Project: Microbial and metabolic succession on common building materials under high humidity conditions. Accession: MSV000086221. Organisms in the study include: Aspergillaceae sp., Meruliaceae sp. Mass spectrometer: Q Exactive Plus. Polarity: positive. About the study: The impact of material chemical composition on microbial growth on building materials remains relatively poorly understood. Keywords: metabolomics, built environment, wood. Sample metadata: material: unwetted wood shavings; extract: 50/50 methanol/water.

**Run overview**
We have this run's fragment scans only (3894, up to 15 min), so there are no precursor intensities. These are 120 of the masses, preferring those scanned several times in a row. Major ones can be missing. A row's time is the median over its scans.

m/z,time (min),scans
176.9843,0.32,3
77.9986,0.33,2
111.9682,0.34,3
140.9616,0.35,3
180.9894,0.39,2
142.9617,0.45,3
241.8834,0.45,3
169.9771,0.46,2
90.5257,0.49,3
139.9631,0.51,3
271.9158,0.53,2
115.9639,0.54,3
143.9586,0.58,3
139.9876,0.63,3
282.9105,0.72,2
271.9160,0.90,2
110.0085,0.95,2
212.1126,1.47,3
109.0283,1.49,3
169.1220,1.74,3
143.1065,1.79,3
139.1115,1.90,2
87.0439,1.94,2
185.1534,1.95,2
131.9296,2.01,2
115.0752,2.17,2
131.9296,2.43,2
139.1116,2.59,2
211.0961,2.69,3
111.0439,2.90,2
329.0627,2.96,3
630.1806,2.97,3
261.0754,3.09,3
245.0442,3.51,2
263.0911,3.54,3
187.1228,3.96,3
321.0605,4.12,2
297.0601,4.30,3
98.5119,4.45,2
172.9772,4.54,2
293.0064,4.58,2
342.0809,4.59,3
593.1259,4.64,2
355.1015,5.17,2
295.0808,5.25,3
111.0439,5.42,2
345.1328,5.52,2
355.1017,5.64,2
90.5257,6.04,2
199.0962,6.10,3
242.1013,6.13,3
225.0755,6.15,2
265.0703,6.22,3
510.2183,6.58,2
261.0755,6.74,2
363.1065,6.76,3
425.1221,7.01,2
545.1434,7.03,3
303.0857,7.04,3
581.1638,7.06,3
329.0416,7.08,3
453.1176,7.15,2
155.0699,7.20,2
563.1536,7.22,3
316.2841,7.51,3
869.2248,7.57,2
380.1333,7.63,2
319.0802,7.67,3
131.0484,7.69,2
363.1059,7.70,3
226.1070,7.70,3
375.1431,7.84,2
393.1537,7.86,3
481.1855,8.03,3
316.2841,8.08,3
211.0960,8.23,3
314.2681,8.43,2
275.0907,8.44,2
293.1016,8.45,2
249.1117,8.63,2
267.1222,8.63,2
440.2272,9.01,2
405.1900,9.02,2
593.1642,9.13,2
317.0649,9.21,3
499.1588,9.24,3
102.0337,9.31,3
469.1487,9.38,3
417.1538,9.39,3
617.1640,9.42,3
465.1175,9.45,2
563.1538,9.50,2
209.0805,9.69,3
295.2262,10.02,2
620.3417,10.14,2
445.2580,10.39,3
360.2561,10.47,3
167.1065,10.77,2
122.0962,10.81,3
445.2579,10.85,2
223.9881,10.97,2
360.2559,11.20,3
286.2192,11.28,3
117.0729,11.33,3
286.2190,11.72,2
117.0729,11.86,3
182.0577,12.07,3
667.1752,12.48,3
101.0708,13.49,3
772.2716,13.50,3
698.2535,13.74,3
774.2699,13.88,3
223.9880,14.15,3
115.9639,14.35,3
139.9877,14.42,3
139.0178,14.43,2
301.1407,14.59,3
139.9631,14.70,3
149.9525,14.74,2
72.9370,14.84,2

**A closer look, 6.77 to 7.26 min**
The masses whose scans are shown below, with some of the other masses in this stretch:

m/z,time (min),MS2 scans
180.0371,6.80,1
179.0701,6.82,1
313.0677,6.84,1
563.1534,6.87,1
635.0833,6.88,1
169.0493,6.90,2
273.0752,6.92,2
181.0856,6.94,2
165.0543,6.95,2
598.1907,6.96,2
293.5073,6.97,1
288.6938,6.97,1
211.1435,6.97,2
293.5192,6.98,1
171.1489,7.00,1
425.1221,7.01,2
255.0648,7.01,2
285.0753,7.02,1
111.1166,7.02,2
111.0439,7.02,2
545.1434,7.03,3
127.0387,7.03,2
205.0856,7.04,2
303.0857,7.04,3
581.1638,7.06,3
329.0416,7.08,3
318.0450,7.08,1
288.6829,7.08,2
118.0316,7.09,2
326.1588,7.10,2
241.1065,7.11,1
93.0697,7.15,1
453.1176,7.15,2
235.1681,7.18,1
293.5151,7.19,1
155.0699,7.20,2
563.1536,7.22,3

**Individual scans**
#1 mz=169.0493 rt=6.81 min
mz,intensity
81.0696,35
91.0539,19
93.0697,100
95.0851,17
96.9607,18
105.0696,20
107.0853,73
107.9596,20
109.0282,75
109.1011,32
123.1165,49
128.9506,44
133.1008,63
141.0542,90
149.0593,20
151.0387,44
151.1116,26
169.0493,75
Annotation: C8H9O4+; most likely C8H8O4 as [M+H]+. No structure assigned.
Structure candidates for C8H8O4 [M+H]+, most likely first: 2,6-Dimethoxyquinone, COC1=CC(=O)C=C(OC)C1=O 0.16; 2,5-Dimethoxy-1,4-benzoquinone, COC1=CC(=O)C(OC)=CC1=O 0.10; 4,5-dimethoxycyclohexa-3,5-diene-1,2-dione, COC1=CC(=O)C(=O)C=C1OC 0.04; 3,5-dimethoxycyclohexa-3,5-diene-1,2-dione, COC1=CC(=O)C(=O)C(OC)=C1 0.04; not listed 0.66
Peak formulas, by exact mass: 81.0696 = C6H9+; 91.0539 = C7H7+; 109.0282 = C6H5O2+; 141.0542 = C7H9O3+; 151.0387 = C8H7O3+; 169.0493 = C8H9O4+ (precursor)

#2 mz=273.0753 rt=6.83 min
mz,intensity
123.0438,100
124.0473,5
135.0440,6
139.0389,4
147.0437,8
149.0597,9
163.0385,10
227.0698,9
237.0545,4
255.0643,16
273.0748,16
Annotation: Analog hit: Melilitocarpan B | COc1ccc2c(c1O)OCC1c3ccc(O)cc3OC21 | [M+H]+ | delta -14.0157 | -CH2. Ion C15H13O5+, neutral C15H12O5. The scaffold is a hypothesis.
Peak formulas, by exact mass: 123.0438 = C7H7O2+; 135.0440 = C8H7O2+; 139.0389 = C7H7O3+; 147.0437 = C9H7O2+; 163.0385 = C9H7O3+; 227.0698 = C14H11O3+; 237.0545 = C15H9O3+; 255.0643 = C15H11O4+; 273.0748 = C15H13O5+ (precursor)

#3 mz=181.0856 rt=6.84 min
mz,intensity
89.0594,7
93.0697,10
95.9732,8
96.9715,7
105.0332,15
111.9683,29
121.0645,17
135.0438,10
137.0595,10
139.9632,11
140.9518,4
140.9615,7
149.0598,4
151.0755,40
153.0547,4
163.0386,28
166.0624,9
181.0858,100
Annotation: C10H13O3+; most likely C10H12O3 as [M+H]+. No structure assigned.
Structure candidates for C10H12O3 [M+H]+, most likely first: Coniferyl alcohol, COc1cc(C=CCO)ccc1O 0.11; not listed 0.89
Peak formulas, by exact mass: 89.0594 = C4H9O2+; 93.0697 = C7H9+; 105.0332 = C7H5O+; 121.0645 = C8H9O+; 135.0438 = C8H7O2+; 137.0595 = C8H9O2+; 149.0598 = C9H9O2+; 151.0755 = C9H11O2+; 153.0547 = C8H9O3+; 166.0624 = C9H10O3+•; 181.0858 = C10H13O3+ (precursor)

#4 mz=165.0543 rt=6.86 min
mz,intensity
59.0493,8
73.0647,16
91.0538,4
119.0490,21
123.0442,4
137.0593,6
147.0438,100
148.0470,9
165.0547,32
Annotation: Ion formula C9H9O3+; adduct and structure open.
Peak formulas, by exact mass: 91.0538 = C7H7+; 119.0490 = C8H7O+; 123.0442 = C7H7O2+; 137.0593 = C8H9O2+; 147.0438 = C9H7O2+; 165.0547 = C9H9O3+ (precursor)

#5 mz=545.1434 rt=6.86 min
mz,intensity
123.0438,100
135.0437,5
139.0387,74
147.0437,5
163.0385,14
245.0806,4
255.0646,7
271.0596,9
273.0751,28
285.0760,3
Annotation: Ion formula C30H25O10+; adduct and structure open. Likely class: Flavonoids.
Peak formulas, by exact mass: 123.0438 = C7H7O2+; 135.0437 = C8H7O2+; 139.0387 = C7H7O3+; 147.0437 = C9H7O2+; 163.0385 = C9H7O3+; 245.0806 = C14H13O4+; 255.0646 = C15H11O4+; 271.0596 = C15H11O5+; 273.0751 = C15H13O5+

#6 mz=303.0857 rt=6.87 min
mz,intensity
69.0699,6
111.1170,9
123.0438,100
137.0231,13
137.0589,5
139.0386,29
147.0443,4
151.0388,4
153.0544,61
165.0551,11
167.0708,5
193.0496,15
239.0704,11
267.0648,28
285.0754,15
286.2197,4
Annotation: C16H15O6+; most likely C16H14O6 as [M+H]+. No structure assigned.
Peak formulas, by exact mass: 69.0699 = C5H9+; 123.0438 = C7H7O2+; 137.0231 = C7H5O3+; 137.0589 = C8H9O2+; 139.0386 = C7H7O3+; 151.0388 = C8H7O3+; 153.0544 = C8H9O3+; 165.0551 = C9H9O3+; 167.0708 = C9H11O3+; 193.0496 = C10H9O4+; 239.0704 = C15H11O3+; 267.0648 = C16H11O4+; 285.0754 = C16H13O5+

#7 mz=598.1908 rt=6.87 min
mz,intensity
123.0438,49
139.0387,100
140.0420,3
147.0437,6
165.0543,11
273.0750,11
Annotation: C30H32NO12+; most likely C30H28O12 as [M+NH4]+. No structure assigned. Likely class: Flavonoids.
Structure candidates for C30H28O12 [M+NH4]+, most likely first: Gambiriin A1, Oc1cc(O)c(CC(O)C(c2ccc(O)c(O)c2)c2c(O)cc(O)c3c2OC(c2ccc(O)c(O)c2)C(O)C3)c(O)c1 0.22; Gambiriin A3, Oc1cc(O)c(CC(O)C(c2ccc(O)c(O)c2)c2c(O)cc3c(c2O)CC(O)C(c2ccc(O)c(O)c2)O3)c(O)c1 0.09; not listed 0.69
Peak formulas, by exact mass: 123.0438 = C7H7O2+; 139.0387 = C7H7O3+; 147.0437 = C9H7O2+; 165.0543 = C9H9O3+; 273.0750 = C15H13O5+

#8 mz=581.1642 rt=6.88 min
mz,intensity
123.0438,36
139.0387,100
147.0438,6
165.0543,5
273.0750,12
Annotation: Ion formula C30H29O12+; adduct and structure open. Likely class: Flavonoids.
Peak formulas, by exact mass: 123.0438 = C7H7O2+; 139.0387 = C7H7O3+; 147.0438 = C9H7O2+; 165.0543 = C9H9O3+; 273.0750 = C15H13O5+

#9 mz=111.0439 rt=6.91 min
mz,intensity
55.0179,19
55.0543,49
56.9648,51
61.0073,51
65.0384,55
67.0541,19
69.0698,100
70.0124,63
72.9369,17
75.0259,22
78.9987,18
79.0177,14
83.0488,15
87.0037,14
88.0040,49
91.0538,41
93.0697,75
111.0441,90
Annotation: Ion formula C6H7O2+; adduct and structure open. Possibly formed in the source.

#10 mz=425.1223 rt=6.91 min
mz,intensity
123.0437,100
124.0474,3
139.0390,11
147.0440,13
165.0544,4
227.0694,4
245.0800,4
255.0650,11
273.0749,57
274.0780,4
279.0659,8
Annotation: Ion formula C23H21O8+; adduct and structure open. Likely class: Flavonoids.
Peak formulas, by exact mass: 123.0437 = C7H7O2+; 139.0390 = C7H7O3+; 147.0440 = C9H7O2+; 165.0544 = C9H9O3+; 255.0650 = C15H11O4+; 273.0749 = C15H13O5+; 279.0659 = C17H11O4+

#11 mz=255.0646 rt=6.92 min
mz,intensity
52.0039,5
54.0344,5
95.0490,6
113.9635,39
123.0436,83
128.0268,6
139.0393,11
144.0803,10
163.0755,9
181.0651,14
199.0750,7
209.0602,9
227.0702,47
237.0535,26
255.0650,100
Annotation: Ion formula C15H11O4+; adduct and structure open.
Peak formulas, by exact mass: 123.0436 = C7H7O2+; 139.0393 = C7H7O3+; 181.0651 = C13H9O+; 199.0750 = C13H11O2+; 209.0602 = C14H9O2+; 227.0702 = C14H11O3+; 237.0535 = C15H9O3+; 255.0650 = C15H11O4+ (precursor)

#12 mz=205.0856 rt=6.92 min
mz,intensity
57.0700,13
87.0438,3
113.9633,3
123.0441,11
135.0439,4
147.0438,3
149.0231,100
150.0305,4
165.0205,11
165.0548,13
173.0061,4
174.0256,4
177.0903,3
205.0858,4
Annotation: Ion formula C12H13O3+; adduct and structure open. Possibly formed in the source.
Peak formulas, by exact mass: 57.0700 = C4H9+; 123.0441 = C7H7O2+; 149.0231 = C8H5O3+; 165.0548 = C9H9O3+; 205.0858 = C12H13O3+ (precursor)

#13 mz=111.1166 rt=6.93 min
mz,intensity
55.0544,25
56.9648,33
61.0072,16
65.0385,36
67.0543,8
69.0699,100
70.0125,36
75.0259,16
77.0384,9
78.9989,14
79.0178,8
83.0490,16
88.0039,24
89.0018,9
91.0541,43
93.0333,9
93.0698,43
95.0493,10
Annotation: Ion formula C8H15+; adduct and structure open.

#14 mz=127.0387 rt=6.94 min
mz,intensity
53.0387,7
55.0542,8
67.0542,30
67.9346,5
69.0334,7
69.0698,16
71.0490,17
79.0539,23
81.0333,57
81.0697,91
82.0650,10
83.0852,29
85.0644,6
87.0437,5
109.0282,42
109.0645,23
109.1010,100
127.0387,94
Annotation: Ion formula probably C6H7O3+.

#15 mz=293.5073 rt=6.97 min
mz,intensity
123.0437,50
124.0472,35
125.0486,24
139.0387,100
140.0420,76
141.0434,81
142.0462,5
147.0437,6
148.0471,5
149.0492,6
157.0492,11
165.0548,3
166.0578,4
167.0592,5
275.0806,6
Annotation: Not annotated.

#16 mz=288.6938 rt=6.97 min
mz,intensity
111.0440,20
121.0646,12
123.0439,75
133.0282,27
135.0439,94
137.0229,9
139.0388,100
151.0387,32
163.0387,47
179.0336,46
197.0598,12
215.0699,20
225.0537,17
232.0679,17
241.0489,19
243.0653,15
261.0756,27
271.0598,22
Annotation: No confident match or formula.

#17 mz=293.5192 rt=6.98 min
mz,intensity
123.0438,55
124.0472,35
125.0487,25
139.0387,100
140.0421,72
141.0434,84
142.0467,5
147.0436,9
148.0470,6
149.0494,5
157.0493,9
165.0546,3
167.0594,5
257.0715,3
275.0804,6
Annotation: Not annotated.

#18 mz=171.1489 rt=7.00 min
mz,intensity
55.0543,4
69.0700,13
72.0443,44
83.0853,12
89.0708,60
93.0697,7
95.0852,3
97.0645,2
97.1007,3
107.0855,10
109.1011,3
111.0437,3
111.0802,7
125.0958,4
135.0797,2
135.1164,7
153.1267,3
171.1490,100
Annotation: Tentatively 3-Cyclohexyl-1,1-dimethylurea, CN(C)C(=O)NC1CCCCC1 or a related isomer (C9H18N2O, [M+H]+).
Structure candidates for C9H18N2O [M+H]+, most likely first: 3-Cyclohexyl-1,1-dimethylurea, CN(C)C(=O)NC1CCCCC1 0.30; not listed 0.70
Peak formulas, by exact mass: 55.0543 = C4H7+; 69.0700 = C5H9+; 72.0443 = C3H6NO+; 83.0853 = C6H11+; 89.0708 = C3H9N2O+; 93.0697 = C7H9+; 95.0852 = C7H11+; 97.1007 = C7H13+; 107.0855 = C8H11+; 109.1011 = C8H13+; 111.0802 = C7H11O+; 125.0958 = C8H13O+; 171.1490 = C9H19N2O+ (precursor)

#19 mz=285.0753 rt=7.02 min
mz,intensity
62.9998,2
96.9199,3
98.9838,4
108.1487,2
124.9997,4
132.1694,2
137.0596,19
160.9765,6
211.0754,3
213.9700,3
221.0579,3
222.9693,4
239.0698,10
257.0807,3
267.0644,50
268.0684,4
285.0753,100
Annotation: Appears at about the same time as scan 6, and the two masses fit one molecule, C16H14O6, as [M+H]+ there and [M+H-H2O]+ here. So this ion is probably C16H13O5+.
Peak formulas, by exact mass: 137.0596 = C8H9O2+; 211.0754 = C14H11O2+; 239.0698 = C15H11O3+; 257.0807 = C15H13O4+; 267.0644 = C16H11O4+; 285.0753 = C16H13O5+ (precursor)

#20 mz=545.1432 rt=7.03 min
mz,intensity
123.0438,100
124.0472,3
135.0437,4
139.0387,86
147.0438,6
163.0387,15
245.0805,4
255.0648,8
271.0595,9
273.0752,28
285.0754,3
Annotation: Ion formula C30H25O10+; adduct and structure open. Likely class: Flavonoids.
Peak formulas, by exact mass: 123.0438 = C7H7O2+; 135.0437 = C8H7O2+; 139.0387 = C7H7O3+; 147.0438 = C9H7O2+; 163.0387 = C9H7O3+; 245.0805 = C14H13O4+; 255.0648 = C15H11O4+; 271.0595 = C15H11O5+; 273.0752 = C15H13O5+

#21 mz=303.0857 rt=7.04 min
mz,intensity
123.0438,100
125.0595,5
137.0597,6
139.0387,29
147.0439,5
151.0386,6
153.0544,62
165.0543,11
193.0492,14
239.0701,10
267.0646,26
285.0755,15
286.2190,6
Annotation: C16H15O6+; most likely C16H14O6 as [M+H]+. No structure assigned.
Peak formulas, by exact mass: 123.0438 = C7H7O2+; 125.0595 = C7H9O2+; 137.0597 = C8H9O2+; 139.0387 = C7H7O3+; 147.0439 = C9H7O2+; 151.0386 = C8H7O3+; 153.0544 = C8H9O3+; 165.0543 = C9H9O3+; 193.0492 = C10H9O4+; 239.0701 = C15H11O3+; 267.0646 = C16H11O4+; 285.0755 = C16H13O5+

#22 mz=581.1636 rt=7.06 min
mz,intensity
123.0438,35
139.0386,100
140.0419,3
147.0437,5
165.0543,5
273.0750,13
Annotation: Ion formula C30H29O12+; adduct and structure open. Likely class: Flavonoids.
Peak formulas, by exact mass: 123.0438 = C7H7O2+; 139.0386 = C7H7O3+; 147.0437 = C9H7O2+; 165.0543 = C9H9O3+; 273.0750 = C15H13O5+

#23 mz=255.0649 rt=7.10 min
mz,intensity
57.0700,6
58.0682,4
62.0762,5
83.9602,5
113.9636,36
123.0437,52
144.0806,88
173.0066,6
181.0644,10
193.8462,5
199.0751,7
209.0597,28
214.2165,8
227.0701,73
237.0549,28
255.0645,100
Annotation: Ion formula C15H11O4+; adduct and structure open.
Peak formulas, by exact mass: 123.0437 = C7H7O2+; 181.0644 = C13H9O+; 199.0751 = C13H11O2+; 209.0597 = C14H9O2+; 227.0701 = C14H11O3+; 237.0549 = C15H9O3+; 255.0645 = C15H11O4+ (precursor)

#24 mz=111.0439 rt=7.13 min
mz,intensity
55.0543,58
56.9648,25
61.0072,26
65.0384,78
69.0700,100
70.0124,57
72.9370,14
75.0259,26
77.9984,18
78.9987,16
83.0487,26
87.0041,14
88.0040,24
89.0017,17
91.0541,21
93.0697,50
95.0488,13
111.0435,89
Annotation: Mass differences fit CO to 83.0487, CH2O2 to 65.0384. Small ions: 95.0488 C6H7O+, 65.0384 C5H5+, 55.0543 C4H7+.

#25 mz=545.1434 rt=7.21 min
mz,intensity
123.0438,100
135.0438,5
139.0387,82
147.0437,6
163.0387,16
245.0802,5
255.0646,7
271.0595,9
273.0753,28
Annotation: Ion formula C30H25O10+; adduct and structure open. Likely class: Flavonoids.
Peak formulas, by exact mass: 123.0438 = C7H7O2+; 135.0438 = C8H7O2+; 139.0387 = C7H7O3+; 147.0437 = C9H7O2+; 163.0387 = C9H7O3+; 245.0802 = C14H13O4+; 255.0646 = C15H11O4+; 271.0595 = C15H11O5+; 273.0753 = C15H13O5+

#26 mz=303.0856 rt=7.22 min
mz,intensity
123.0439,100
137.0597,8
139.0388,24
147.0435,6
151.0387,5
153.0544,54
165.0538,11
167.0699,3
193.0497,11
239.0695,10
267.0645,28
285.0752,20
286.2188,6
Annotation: C16H15O6+; most likely C16H14O6 as [M+H]+. No structure assigned.
Peak formulas, by exact mass: 123.0439 = C7H7O2+; 137.0597 = C8H9O2+; 139.0388 = C7H7O3+; 147.0435 = C9H7O2+; 151.0387 = C8H7O3+; 153.0544 = C8H9O3+; 165.0538 = C9H9O3+; 193.0497 = C10H9O4+; 239.0695 = C15H11O3+; 267.0645 = C16H11O4+; 285.0752 = C16H13O5+

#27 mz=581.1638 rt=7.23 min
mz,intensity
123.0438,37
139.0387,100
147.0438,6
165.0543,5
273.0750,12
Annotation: Ion formula C30H29O12+; adduct and structure open. Likely class: Flavonoids.
Peak formulas, by exact mass: 123.0438 = C7H7O2+; 139.0387 = C7H7O3+; 147.0438 = C9H7O2+; 165.0543 = C9H9O3+; 273.0750 = C15H13O5+

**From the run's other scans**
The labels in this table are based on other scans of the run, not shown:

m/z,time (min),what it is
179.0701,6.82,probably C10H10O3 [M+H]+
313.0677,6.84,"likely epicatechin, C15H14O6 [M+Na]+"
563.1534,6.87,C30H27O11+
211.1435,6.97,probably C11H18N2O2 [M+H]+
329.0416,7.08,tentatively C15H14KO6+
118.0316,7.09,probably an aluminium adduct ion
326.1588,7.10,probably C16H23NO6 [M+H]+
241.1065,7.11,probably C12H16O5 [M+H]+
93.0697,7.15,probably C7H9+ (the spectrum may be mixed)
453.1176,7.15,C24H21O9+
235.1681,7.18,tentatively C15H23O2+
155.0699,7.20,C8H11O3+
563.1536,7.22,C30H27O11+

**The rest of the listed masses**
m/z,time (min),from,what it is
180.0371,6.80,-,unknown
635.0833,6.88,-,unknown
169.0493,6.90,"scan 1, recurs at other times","probably C8H8O4 [M+H]+ (perhaps background, or a peak's tail)"
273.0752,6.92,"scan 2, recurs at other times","probably C15H12O5 [M+H]+ (perhaps background, or a peak's tail)"
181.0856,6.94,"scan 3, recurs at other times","probably C10H12O3 [M+H]+ (perhaps background, or a peak's tail)"
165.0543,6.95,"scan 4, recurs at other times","C9H9O3+ (perhaps background, or a peak's tail)"
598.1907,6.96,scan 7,probably C30H28O12 [M+NH4]+
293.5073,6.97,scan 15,unknown
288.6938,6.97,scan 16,unknown
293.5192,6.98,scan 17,unknown
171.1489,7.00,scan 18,"tentatively 3-Cyclohexyl-1,1-dimethylurea or an isomer, C9H18N2O [M+H]+"
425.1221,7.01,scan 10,C23H21O8+
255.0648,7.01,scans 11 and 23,C15H11O4+
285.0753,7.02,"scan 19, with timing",probably [M+H-H2O]+ of the molecule that gives 303.0857 (C16H14O6)
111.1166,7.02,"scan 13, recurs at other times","probably C8H15+ (perhaps background, or a peak's tail)"
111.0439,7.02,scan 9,probably C6H7O2+
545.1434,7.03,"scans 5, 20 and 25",C30H25O10+
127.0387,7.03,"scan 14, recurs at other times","tentatively C6H7O3+ (perhaps background, or a peak's tail)"
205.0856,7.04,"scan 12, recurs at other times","C12H13O3+ (perhaps background, or a peak's tail)"
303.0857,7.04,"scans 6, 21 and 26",probably C16H14O6 [M+H]+
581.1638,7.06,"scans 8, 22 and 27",C30H29O12+
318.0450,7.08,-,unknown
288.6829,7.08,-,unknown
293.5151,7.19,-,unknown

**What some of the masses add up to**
- At 7.04 min, 2 masses probably come from one molecule, C16H14O6: 303.0857 [M+H]+ and 285.0753 [M+H-H2O]+.